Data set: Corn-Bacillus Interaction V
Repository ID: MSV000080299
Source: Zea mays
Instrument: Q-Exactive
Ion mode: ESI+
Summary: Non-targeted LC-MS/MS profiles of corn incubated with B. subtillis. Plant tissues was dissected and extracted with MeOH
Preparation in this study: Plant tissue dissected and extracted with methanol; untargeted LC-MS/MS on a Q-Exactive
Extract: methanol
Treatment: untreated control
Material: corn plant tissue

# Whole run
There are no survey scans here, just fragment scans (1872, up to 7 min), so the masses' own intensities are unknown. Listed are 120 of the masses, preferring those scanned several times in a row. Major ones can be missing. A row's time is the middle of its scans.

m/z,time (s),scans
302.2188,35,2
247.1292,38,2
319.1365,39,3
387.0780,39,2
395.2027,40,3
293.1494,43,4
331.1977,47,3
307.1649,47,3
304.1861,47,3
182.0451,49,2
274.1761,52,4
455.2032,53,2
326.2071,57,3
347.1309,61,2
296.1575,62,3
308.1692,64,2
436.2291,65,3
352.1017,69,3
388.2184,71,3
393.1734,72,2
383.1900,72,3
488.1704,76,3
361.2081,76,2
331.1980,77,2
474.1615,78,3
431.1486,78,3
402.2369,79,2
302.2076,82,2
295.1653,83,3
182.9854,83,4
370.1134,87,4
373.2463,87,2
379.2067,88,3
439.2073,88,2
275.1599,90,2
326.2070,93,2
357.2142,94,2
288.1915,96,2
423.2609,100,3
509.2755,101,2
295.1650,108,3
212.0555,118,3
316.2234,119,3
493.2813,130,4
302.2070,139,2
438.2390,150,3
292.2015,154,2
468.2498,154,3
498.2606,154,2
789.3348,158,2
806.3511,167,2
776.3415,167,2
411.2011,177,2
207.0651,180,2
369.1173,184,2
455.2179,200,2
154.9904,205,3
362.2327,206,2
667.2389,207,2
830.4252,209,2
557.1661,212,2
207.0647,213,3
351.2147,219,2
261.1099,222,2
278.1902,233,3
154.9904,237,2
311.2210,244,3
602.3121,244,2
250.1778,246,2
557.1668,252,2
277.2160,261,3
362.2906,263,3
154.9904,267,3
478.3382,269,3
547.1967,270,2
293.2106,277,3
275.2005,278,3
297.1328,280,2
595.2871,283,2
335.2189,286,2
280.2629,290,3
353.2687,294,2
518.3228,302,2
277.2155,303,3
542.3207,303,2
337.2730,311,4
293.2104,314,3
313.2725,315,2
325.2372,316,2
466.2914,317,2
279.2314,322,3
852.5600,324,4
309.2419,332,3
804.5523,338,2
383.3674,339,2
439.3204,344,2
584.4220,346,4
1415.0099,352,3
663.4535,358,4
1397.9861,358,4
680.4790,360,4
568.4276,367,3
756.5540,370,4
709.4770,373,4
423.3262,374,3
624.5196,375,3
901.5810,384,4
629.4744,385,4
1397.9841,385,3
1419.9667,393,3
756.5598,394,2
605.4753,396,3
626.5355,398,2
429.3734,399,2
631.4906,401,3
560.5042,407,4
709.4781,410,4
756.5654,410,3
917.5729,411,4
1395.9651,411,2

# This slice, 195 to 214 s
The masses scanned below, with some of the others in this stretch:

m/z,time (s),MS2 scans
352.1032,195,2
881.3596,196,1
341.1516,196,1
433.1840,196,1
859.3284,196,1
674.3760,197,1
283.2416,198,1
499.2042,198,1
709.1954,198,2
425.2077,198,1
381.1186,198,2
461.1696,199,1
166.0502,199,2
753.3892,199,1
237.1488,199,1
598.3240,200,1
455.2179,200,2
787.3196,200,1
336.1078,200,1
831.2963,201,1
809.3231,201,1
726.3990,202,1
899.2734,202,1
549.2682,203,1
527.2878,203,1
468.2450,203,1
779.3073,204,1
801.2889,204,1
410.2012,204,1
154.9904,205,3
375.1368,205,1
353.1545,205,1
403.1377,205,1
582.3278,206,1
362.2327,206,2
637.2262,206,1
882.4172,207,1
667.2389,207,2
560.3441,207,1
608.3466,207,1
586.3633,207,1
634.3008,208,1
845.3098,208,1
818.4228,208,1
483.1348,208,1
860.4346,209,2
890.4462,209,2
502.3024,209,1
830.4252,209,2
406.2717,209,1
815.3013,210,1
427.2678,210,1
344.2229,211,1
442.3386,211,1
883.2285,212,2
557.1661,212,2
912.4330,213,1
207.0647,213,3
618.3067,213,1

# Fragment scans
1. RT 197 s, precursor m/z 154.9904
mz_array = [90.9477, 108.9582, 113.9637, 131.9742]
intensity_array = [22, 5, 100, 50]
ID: Reads as inorganic or metal-containing ion.

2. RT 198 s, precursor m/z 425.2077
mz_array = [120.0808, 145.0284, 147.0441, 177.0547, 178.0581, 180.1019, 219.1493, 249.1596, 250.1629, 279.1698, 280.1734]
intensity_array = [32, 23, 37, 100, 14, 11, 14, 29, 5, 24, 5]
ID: Ion C24H29N2O5+, likely [M+H]+ of C24H28N2O5; structure open.
Structure candidates for C24H28N2O5 [M+H]+, most likely first:
  COc1cc(C=CC(=O)NCCCCCNC(=O)C=Cc2ccc(O)cc2)ccc1O (in silico): 0.22
  something else: 0.78
Fragment ions:
  120.0808: C8H10N+
  145.0284: C9H5O2+
  147.0441: C9H7O2+
  177.0547: C10H9O3+
  180.1019: C10H14NO2+
  219.1493: C13H19N2O+
  249.1596: C14H21N2O2+ loss of C10H8O3
  279.1698: C15H23N2O3+ loss of C9H6O2

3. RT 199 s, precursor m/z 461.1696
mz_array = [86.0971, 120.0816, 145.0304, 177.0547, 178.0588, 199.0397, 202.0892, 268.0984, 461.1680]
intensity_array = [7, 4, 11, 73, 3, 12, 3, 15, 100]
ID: Ion C24H26N2NaO6+, likely [M+Na]+ of C24H26N2O6; structure open. Class: Cinnamic acids and derivatives.
Structure candidates for C24H26N2O6 [M+Na]+, most likely first:
  COc1cc(C=CC(=O)NCC=CCNC(=O)C=Cc2ccc(O)c(OC)c2)ccc1O (in silico): 0.10
  COc1cc(C=CC(=O)NC2CCC2NC(=O)C=Cc2ccc(O)c(OC)c2)ccc1O (in silico): 0.05
  COc1ccc(C=CC(=O)NC2CC(NC(=O)C=Cc3ccc(OC)c(O)c3)C2)cc1O: 0.04
  COc1cc(C=CC(=O)N2CCN(C(=O)C=Cc3ccc(O)c(OC)c3)CC2)ccc1O: 0.03
  something else: 0.78
Fragment ions:
  86.0971: C5H12N+
  120.0816: C8H10N+
  177.0547: C10H9O3+
  199.0397: C12H7O3+
  268.0984: C16H14NO3+ loss of C8H12NNaO3
  461.1680: precursor

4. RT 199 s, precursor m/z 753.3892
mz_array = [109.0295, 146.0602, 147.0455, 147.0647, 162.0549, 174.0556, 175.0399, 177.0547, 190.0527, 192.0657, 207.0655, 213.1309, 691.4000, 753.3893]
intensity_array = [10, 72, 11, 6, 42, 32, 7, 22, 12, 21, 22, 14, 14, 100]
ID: Small ions: 109.0295 C6H5O2+. No confident formula. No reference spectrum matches.

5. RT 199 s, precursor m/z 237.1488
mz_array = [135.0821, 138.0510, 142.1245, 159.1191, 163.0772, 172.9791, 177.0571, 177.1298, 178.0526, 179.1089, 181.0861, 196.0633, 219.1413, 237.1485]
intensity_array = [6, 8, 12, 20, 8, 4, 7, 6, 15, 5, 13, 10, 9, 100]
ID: Ion C14H21O3+, likely [M+H]+ of C14H20O3; structure open.

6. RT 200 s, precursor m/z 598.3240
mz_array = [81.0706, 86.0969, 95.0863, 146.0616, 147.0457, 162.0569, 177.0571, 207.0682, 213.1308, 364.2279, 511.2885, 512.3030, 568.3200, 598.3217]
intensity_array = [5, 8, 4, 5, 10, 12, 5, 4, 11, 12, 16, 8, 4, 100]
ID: Small ions: 95.0863 C7H11+, 86.0969 C5H12N+, 81.0706 C6H9+. No confident formula. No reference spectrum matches.

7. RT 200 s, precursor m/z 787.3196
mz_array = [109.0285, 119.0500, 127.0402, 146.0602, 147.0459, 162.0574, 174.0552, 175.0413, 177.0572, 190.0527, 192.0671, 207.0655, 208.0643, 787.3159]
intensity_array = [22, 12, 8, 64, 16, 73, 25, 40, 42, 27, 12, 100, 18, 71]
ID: No confident formula. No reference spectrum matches.

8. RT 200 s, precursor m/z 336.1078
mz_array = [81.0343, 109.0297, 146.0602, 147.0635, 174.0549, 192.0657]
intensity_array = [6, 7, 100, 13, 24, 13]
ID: Ion formula C16H18NO7+; adduct and structure open.
Structure candidates for C16H19NO8 [M+H-H2O]+, most likely first:
  2-oxindole-3-acetyl-glucose, O=C(CC1C(=O)Nc2ccccc21)OC1OC(CO)C(O)C(O)C1O: 0.08
  O=C(CC1C(=O)Nc2ccccc21)OCC1OC(O)C(O)C(O)C1O (in silico): 0.05
  something else: 0.87
Fragment ions:
  81.0343: C5H5O+
  146.0602: C9H8NO+ loss of C7H10O6
  174.0549: C10H8NO2+ loss of C6H10O5
  192.0657: C10H10NO3+ loss of C6H8O4

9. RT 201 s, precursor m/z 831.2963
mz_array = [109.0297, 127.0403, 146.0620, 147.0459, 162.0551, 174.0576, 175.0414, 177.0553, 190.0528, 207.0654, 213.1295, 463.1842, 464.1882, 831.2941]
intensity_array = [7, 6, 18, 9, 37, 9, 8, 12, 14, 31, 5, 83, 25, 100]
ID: Tentative composition C41H48N2NaO15+. Another ion of the same compound would help confirm this.
Fragment ions:
  162.0551: C9H8NO2+
  177.0553: C10H9O3+
  207.0654: C11H11O4+
  831.2941: precursor

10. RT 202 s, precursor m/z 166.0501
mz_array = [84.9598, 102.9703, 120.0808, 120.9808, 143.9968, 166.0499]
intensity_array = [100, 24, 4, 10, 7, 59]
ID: Likely calcium adduct ion: CaC2H12N3O3+.

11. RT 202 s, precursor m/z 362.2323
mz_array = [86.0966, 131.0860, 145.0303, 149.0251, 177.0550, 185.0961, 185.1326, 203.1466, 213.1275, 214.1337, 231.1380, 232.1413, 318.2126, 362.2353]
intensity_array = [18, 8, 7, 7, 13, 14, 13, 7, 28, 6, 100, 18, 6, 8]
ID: Ion C21H32NO4+, likely [M+H]+ of C21H31NO4; structure open.
Fragment ions:
  86.0966: C5H12N+
  131.0860: C10H11+
  177.0550: C10H9O3+ loss of C11H23NO
  185.0961: C13H13O+ loss of C8H19NO3
  185.1326: C14H17+ loss of C7H15NO4
  213.1275: C15H17O+ loss of C6H15NO3
  231.1380: C15H19O2+ loss of C6H13NO2
  362.2353: precursor

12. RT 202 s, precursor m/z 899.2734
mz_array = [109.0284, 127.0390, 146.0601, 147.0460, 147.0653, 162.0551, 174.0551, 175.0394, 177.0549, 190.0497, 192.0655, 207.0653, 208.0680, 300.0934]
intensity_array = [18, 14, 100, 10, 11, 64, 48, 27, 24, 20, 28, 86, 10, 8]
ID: No confident formula. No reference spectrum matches.

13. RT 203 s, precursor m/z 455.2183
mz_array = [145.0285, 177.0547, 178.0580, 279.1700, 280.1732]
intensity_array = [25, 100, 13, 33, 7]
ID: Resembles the [M+H]+ spectrum of Diferuloyl putrescine (COc1cc(C=CC(=O)NCCCCNC(=O)C=Cc2ccc(O)c(OC)c2)ccc1O, m/z 441.2020); the precursor differs by +CH2. 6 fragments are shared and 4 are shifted. So [M+H]+ of C25H30N2O6. Suggests one more CH2 (methylated form or homolog). Treat the relationship as a lead only.
Fragment ions:
  145.0285: C9H5O2+
  177.0547: C10H9O3+
  279.1700: C15H23N2O3+ loss of C10H8O3

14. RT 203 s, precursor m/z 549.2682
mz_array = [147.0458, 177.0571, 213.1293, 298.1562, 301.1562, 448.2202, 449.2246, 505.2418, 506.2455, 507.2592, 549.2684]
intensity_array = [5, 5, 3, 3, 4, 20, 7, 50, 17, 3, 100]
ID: Ion C28H38N4NaO6+, likely [M+Na]+ of C28H38N4O6; structure open. Class: Polypeptides. Another ion of the same compound would help confirm this.
Fragment ions:
  507.2592: C26H36N4NaO5+ loss of C2H2O
  549.2684: precursor

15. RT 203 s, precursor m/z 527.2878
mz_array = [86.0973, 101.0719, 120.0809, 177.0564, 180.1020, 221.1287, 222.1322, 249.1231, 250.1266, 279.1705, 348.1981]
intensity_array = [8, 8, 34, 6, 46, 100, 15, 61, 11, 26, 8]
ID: Comes out with scan 14, and together they fit one molecule, C28H38N4O6, as [M+Na]+ there and [M+H]+ here. That would make the ion C28H39N4O6+.
Structure candidates for C28H38N4O6 [M+H]+, most likely first:
  CC(C)CC(NC(=O)C(Cc1ccccc1)NC(=O)C(N)C(C)O)C(=O)NC(Cc1ccccc1)C(=O)O (in silico): 0.09
  CCC(C)C(NC(=O)C(Cc1ccccc1)NC(=O)C(N)C(C)O)C(=O)NC(Cc1ccccc1)C(=O)O (in silico): 0.08
  something else: 0.83
Fragment ions:
  86.0973: C5H12N+
  101.0719: C4H9N2O+
  120.0809: C8H10N+
  180.1020: C10H14NO2+
  221.1287: C12H17N2O2+
  249.1231: C13H17N2O3+
  279.1705: C15H23N2O3+
  348.1981: C23H26NO2+ loss of C5H13N3O4

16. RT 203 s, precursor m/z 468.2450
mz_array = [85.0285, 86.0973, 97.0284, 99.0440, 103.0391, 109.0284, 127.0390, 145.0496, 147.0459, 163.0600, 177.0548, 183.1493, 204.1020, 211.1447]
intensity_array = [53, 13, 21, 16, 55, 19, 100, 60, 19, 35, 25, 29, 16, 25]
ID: Ion C20H38NO11+, likely [M+NH4]+ of C20H34O11; structure open. This scan alone may not settle the call.
Fragment ions:
  85.0285: C4H5O2+
  97.0284: C5H5O2+
  99.0440: C5H7O2+
  103.0391: C4H7O3+
  109.0284: C6H5O2+
  127.0390: C6H7O3+
  145.0496: C6H9O4+
  163.0600: C6H11O5+
  177.0548: C10H9O3+
  204.1020: C12H14NO2+

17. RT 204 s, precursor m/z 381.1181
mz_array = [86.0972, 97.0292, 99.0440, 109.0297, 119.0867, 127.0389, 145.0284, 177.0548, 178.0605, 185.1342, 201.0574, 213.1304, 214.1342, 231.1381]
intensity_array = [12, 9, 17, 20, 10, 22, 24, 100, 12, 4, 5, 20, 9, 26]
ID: Small ions: 97.0292 C5H5O2+, 86.0972 C5H12N+. No confident formula. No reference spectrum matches.

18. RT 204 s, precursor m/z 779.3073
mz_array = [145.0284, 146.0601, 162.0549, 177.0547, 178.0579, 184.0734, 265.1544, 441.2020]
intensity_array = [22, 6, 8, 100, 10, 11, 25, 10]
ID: Ion C40H47N2O14+, likely [M+H]+ of C40H46N2O14; structure open. Class: Cinnamic acids and derivatives.
Fragment ions:
  145.0284: C9H5O2+
  146.0601: C9H8NO+
  162.0549: C9H8NO2+
  177.0547: C10H9O3+
  265.1544: C14H21N2O3+
  441.2020: C24H29N2O6+

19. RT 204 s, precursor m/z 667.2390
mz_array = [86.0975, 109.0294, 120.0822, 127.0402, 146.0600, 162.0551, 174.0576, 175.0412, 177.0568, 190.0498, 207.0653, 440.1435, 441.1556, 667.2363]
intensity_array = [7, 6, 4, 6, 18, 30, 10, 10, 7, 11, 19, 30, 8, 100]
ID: Small ions: 109.0294 C6H5O2+, 86.0975 C5H12N+. No confident formula. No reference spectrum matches.

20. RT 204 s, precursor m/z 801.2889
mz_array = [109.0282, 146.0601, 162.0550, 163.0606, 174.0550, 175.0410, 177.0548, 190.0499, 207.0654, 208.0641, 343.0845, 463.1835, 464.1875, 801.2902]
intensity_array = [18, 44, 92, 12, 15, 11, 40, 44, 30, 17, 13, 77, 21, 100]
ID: Comes out with scan 18, and together they fit one molecule, C40H46N2O14, as [M+H]+ there and [M+Na]+ here. The ion is then C40H46N2NaO14+.
Fragment ions:
  109.0282: C6H5O2+
  146.0601: C9H8NO+
  162.0550: C9H8NO2+
  174.0550: C10H8NO2+
  177.0548: C10H9O3+
  190.0499: C10H8NO3+
  207.0654: C11H11O4+
  208.0641: C13H8N2O+•
  801.2902: precursor

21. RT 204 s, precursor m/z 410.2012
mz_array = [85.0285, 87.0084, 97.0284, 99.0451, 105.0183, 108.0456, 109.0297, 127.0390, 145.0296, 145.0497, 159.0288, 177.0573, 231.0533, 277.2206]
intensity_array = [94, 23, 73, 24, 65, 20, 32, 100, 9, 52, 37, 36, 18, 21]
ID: Ion formula C17H32NO10+; adduct and structure open.
Fragment ions:
  85.0285: C4H5O2+
  87.0084: C3H3O3+
  97.0284: C5H5O2+
  99.0451: C5H7O2+
  105.0183: C3H5O4+
  127.0390: C6H7O3+
  145.0497: C6H9O4+
  159.0288: C6H7O5+
  177.0573: C13H7N+•

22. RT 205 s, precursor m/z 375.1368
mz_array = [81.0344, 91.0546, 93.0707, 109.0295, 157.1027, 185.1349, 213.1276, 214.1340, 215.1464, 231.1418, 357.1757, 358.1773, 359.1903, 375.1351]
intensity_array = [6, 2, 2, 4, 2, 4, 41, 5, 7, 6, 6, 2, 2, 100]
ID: Ion C17H24N2NaO4S+, likely [M+Na]+ of C17H24N2O4S; structure open. Class: Carboxylic acids and derivatives. Another ion of the same compound would help confirm this.
Fragment ions:
  81.0344: C5H5O+
  91.0546: C7H7+
  93.0707: C7H9+
  109.0295: C6H5O2+
  185.1349: C11H21S+ loss of C6H3N2NaO4
  375.1351: precursor

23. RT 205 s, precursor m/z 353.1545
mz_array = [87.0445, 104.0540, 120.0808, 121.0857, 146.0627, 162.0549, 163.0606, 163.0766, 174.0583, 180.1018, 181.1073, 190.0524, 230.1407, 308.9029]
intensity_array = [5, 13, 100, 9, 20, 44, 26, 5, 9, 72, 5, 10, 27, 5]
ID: Appears at about the same time as scan 22, and the two masses fit one molecule, C17H24N2O4S, as [M+Na]+ there and [M+H]+ here. So this ion is probably C17H25N2O4S+.
Structure candidates for C17H24N2O4S [M+H]+, most likely first:
  COC(=O)C(Cc1ccccc1)NC(=O)C(CCSC)NC(C)=O (in silico): 0.23
  something else: 0.77
Fragment ions:
  87.0445: C4H7O2+
  120.0808: C8H10N+
  146.0627: C6H12NOS+
  162.0549: C9H8NO2+ loss of C8H17NO2S
  174.0583: C7H12NO2S+ loss of C10H13NO2
  180.1018: C10H14NO2+ loss of C7H11NO2S
  230.1407: C14H18N2O+•

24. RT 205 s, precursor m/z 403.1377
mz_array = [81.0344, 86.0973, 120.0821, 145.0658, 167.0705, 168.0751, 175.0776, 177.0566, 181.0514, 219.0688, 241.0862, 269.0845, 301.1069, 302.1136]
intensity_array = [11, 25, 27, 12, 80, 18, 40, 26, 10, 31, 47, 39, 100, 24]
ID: Neutral losses: C6H10O5 to 241.0862. Small ions: 86.0973 C5H12N+, 81.0344 C5H5O+. No confident formula. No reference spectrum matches.

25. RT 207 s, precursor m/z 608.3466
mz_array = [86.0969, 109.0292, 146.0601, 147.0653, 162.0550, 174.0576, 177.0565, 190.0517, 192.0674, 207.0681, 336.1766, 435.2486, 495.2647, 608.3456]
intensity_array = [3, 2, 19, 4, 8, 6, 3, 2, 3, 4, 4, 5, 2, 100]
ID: Ion C28H51N5NaO6S+, likely [M+Na]+ of C28H51N5O6S; structure open. Another ion of the same compound would help confirm this.
Fragment ions:
  86.0969: C5H12N+
  109.0292: C6H5O2+
  146.0601: C9H8NO+
  162.0550: C9H8NO2+
  174.0576: C7H12NO2S+
  190.0517: C5H13NNaO3S+
  608.3456: precursor

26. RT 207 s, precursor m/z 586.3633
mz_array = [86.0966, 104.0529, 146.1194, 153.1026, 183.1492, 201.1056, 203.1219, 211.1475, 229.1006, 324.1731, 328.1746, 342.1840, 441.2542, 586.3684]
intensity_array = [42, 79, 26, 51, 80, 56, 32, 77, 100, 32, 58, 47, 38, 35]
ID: Comes out with scan 25, and together they fit one molecule, C28H51N5O6S, as [M+Na]+ there and [M+H]+ here. The ion is then C28H52N5O6S+.
Fragment ions:
  86.0966: C5H12N+
  104.0529: C4H10NS+
  153.1026: C8H13N2O+
  183.1492: C10H19N2O+
  201.1056: C9H17N2OS+
  203.1219: C9H19N2OS+
  211.1475: C16H19+
  324.1731: C16H26N3O2S+
  328.1746: C16H26NO6+
  342.1840: C16H28N3O3S+
  586.3684: precursor

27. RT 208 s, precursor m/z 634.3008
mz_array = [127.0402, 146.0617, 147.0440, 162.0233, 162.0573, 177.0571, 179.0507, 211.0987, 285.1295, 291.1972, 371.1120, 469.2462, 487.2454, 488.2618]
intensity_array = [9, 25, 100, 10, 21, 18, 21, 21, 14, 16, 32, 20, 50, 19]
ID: Ion C28H48N3O11S+, likely [M+H]+ of C28H47N3O11S; structure open. Class: Carboxylic acids and derivatives. This scan alone may not settle the call.
Fragment ions:
  147.0440: C9H7O2+
  162.0573: C6H12NO2S+
  179.0507: C8H9N3S+•
  371.1120: C12H23N2O9S+

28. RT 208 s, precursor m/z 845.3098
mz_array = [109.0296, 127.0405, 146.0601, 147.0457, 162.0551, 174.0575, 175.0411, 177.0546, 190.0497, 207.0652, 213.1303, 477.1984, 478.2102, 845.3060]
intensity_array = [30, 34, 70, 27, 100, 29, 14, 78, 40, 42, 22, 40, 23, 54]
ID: No confident formula. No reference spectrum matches.

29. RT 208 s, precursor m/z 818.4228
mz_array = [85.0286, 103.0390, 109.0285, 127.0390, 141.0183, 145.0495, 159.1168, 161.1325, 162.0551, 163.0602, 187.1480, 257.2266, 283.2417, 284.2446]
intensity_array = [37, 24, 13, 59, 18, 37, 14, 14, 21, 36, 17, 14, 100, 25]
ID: Small ions: 161.1325 C12H17+, 159.1168 C12H15+, 103.0390 C4H7O3+, 85.0286 C4H5O2+. No confident formula. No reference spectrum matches.

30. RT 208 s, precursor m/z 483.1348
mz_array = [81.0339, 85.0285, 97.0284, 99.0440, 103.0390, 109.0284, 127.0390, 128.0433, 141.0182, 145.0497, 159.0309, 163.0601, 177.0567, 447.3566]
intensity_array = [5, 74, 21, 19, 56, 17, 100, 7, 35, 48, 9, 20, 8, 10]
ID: Tentative composition C18H27O15+.
Fragment ions:
  81.0339: C5H5O+
  85.0285: C4H5O2+
  97.0284: C5H5O2+
  99.0440: C5H7O2+
  103.0390: C4H7O3+
  109.0284: C6H5O2+
  127.0390: C6H7O3+
  141.0182: C6H5O4+
  145.0497: C6H9O4+
  163.0601: C6H11O5+

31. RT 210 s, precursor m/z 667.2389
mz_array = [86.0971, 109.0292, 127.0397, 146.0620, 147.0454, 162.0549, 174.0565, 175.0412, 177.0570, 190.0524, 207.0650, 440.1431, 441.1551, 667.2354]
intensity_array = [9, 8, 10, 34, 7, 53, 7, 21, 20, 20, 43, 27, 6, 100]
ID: Small ions: 127.0397 C6H7O3+, 109.0292 C6H5O2+, 86.0971 C5H12N+. No confident formula. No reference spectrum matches.

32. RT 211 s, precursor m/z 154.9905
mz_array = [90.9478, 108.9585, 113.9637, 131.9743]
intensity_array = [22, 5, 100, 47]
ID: Reads as inorganic or metal-containing ion.

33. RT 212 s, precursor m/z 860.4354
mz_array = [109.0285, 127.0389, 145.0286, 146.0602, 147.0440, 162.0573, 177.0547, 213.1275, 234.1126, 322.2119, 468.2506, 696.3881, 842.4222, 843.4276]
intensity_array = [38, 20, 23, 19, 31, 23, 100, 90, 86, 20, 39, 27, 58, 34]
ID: Neutral losses: H2O to 842.4222. No confident formula. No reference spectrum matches.

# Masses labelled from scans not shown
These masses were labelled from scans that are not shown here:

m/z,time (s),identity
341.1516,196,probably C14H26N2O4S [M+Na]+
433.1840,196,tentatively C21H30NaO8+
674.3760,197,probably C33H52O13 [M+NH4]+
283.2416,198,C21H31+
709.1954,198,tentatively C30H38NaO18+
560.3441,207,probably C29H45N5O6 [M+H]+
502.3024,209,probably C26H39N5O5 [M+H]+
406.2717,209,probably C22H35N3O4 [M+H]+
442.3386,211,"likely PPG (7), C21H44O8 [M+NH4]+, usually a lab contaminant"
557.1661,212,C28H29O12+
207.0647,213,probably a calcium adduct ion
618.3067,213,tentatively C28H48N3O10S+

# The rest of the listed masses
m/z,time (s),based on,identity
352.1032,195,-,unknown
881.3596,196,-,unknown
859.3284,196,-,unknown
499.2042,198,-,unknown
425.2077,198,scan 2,probably C24H28N2O5 [M+H]+
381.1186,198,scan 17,unknown
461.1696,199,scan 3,probably C24H26N2O6 [M+Na]+
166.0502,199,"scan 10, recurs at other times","probably a calcium adduct ion (perhaps background, or a peak's tail)"
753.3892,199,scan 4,unknown
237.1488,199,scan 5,probably C14H20O3 [M+H]+
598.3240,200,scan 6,unknown
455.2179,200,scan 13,probably C25H30N2O6 [M+H]+
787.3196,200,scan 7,unknown
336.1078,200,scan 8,C16H18NO7+
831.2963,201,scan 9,tentatively C41H48N2NaO15+
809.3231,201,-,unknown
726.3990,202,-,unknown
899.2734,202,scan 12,unknown
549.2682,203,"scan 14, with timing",probably [M+Na]+ of the molecule that gives 527.2878 (C28H38N4O6)
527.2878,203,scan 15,probably C28H38N4O6 [M+H]+
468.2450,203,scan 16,probably C20H34O11 [M+NH4]+
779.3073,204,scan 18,probably C40H46N2O14 [M+H]+
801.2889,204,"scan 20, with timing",probably [M+Na]+ of the molecule that gives 779.3073 (C40H46N2O14)
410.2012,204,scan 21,C17H32NO10+
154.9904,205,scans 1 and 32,probably an inorganic or metal-containing ion
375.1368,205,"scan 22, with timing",probably [M+Na]+ of the molecule that gives 353.1545 (C17H24N2O4S)
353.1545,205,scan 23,probably C17H24N2O4S [M+H]+
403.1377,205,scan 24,unknown
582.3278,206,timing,probably [M+Na]+ of the molecule that gives 560.3441 (C29H45N5O6)
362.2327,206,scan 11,probably C21H31NO4 [M+H]+
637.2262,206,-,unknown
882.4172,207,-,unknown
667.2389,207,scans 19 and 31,unknown
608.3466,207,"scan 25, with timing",probably [M+Na]+ of the molecule that gives 586.3633 (C28H51N5O6S)
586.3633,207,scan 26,probably C28H51N5O6S [M+H]+
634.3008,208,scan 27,probably C28H47N3O11S [M+H]+
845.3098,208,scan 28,unknown
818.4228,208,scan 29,unknown
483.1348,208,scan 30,tentatively C18H27O15+
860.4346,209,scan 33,unknown
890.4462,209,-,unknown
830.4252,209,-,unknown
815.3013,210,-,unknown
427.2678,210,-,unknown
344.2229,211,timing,probably [M+H-H2O]+ of the molecule that gives 362.2327 (C21H31NO4)
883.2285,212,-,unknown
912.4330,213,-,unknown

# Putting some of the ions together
- At 203 s, 2 masses probably come from one molecule, C28H38N4O6: 527.2878 [M+H]+ and 549.2682 [M+Na]+.
- At 204 s, 2 masses probably come from one molecule, C40H46N2O14: 779.3073 [M+H]+ and 801.2889 [M+Na]+.
- At 205 s, 2 masses probably come from one molecule, C17H24N2O4S: 353.1545 [M+H]+ and 375.1368 [M+Na]+.
- At 206 s, 2 masses probably come from one molecule, C21H31NO4: 362.2327 [M+H]+ and 344.2229 [M+H-H2O]+.
- At 207 s, 2 masses probably come from one molecule, C29H45N5O6: 560.3441 [M+H]+ and 582.3278 [M+Na]+.
- At 207 s, 2 masses probably come from one molecule, C28H51N5O6S: 586.3633 [M+H]+ and 608.3466 [M+Na]+.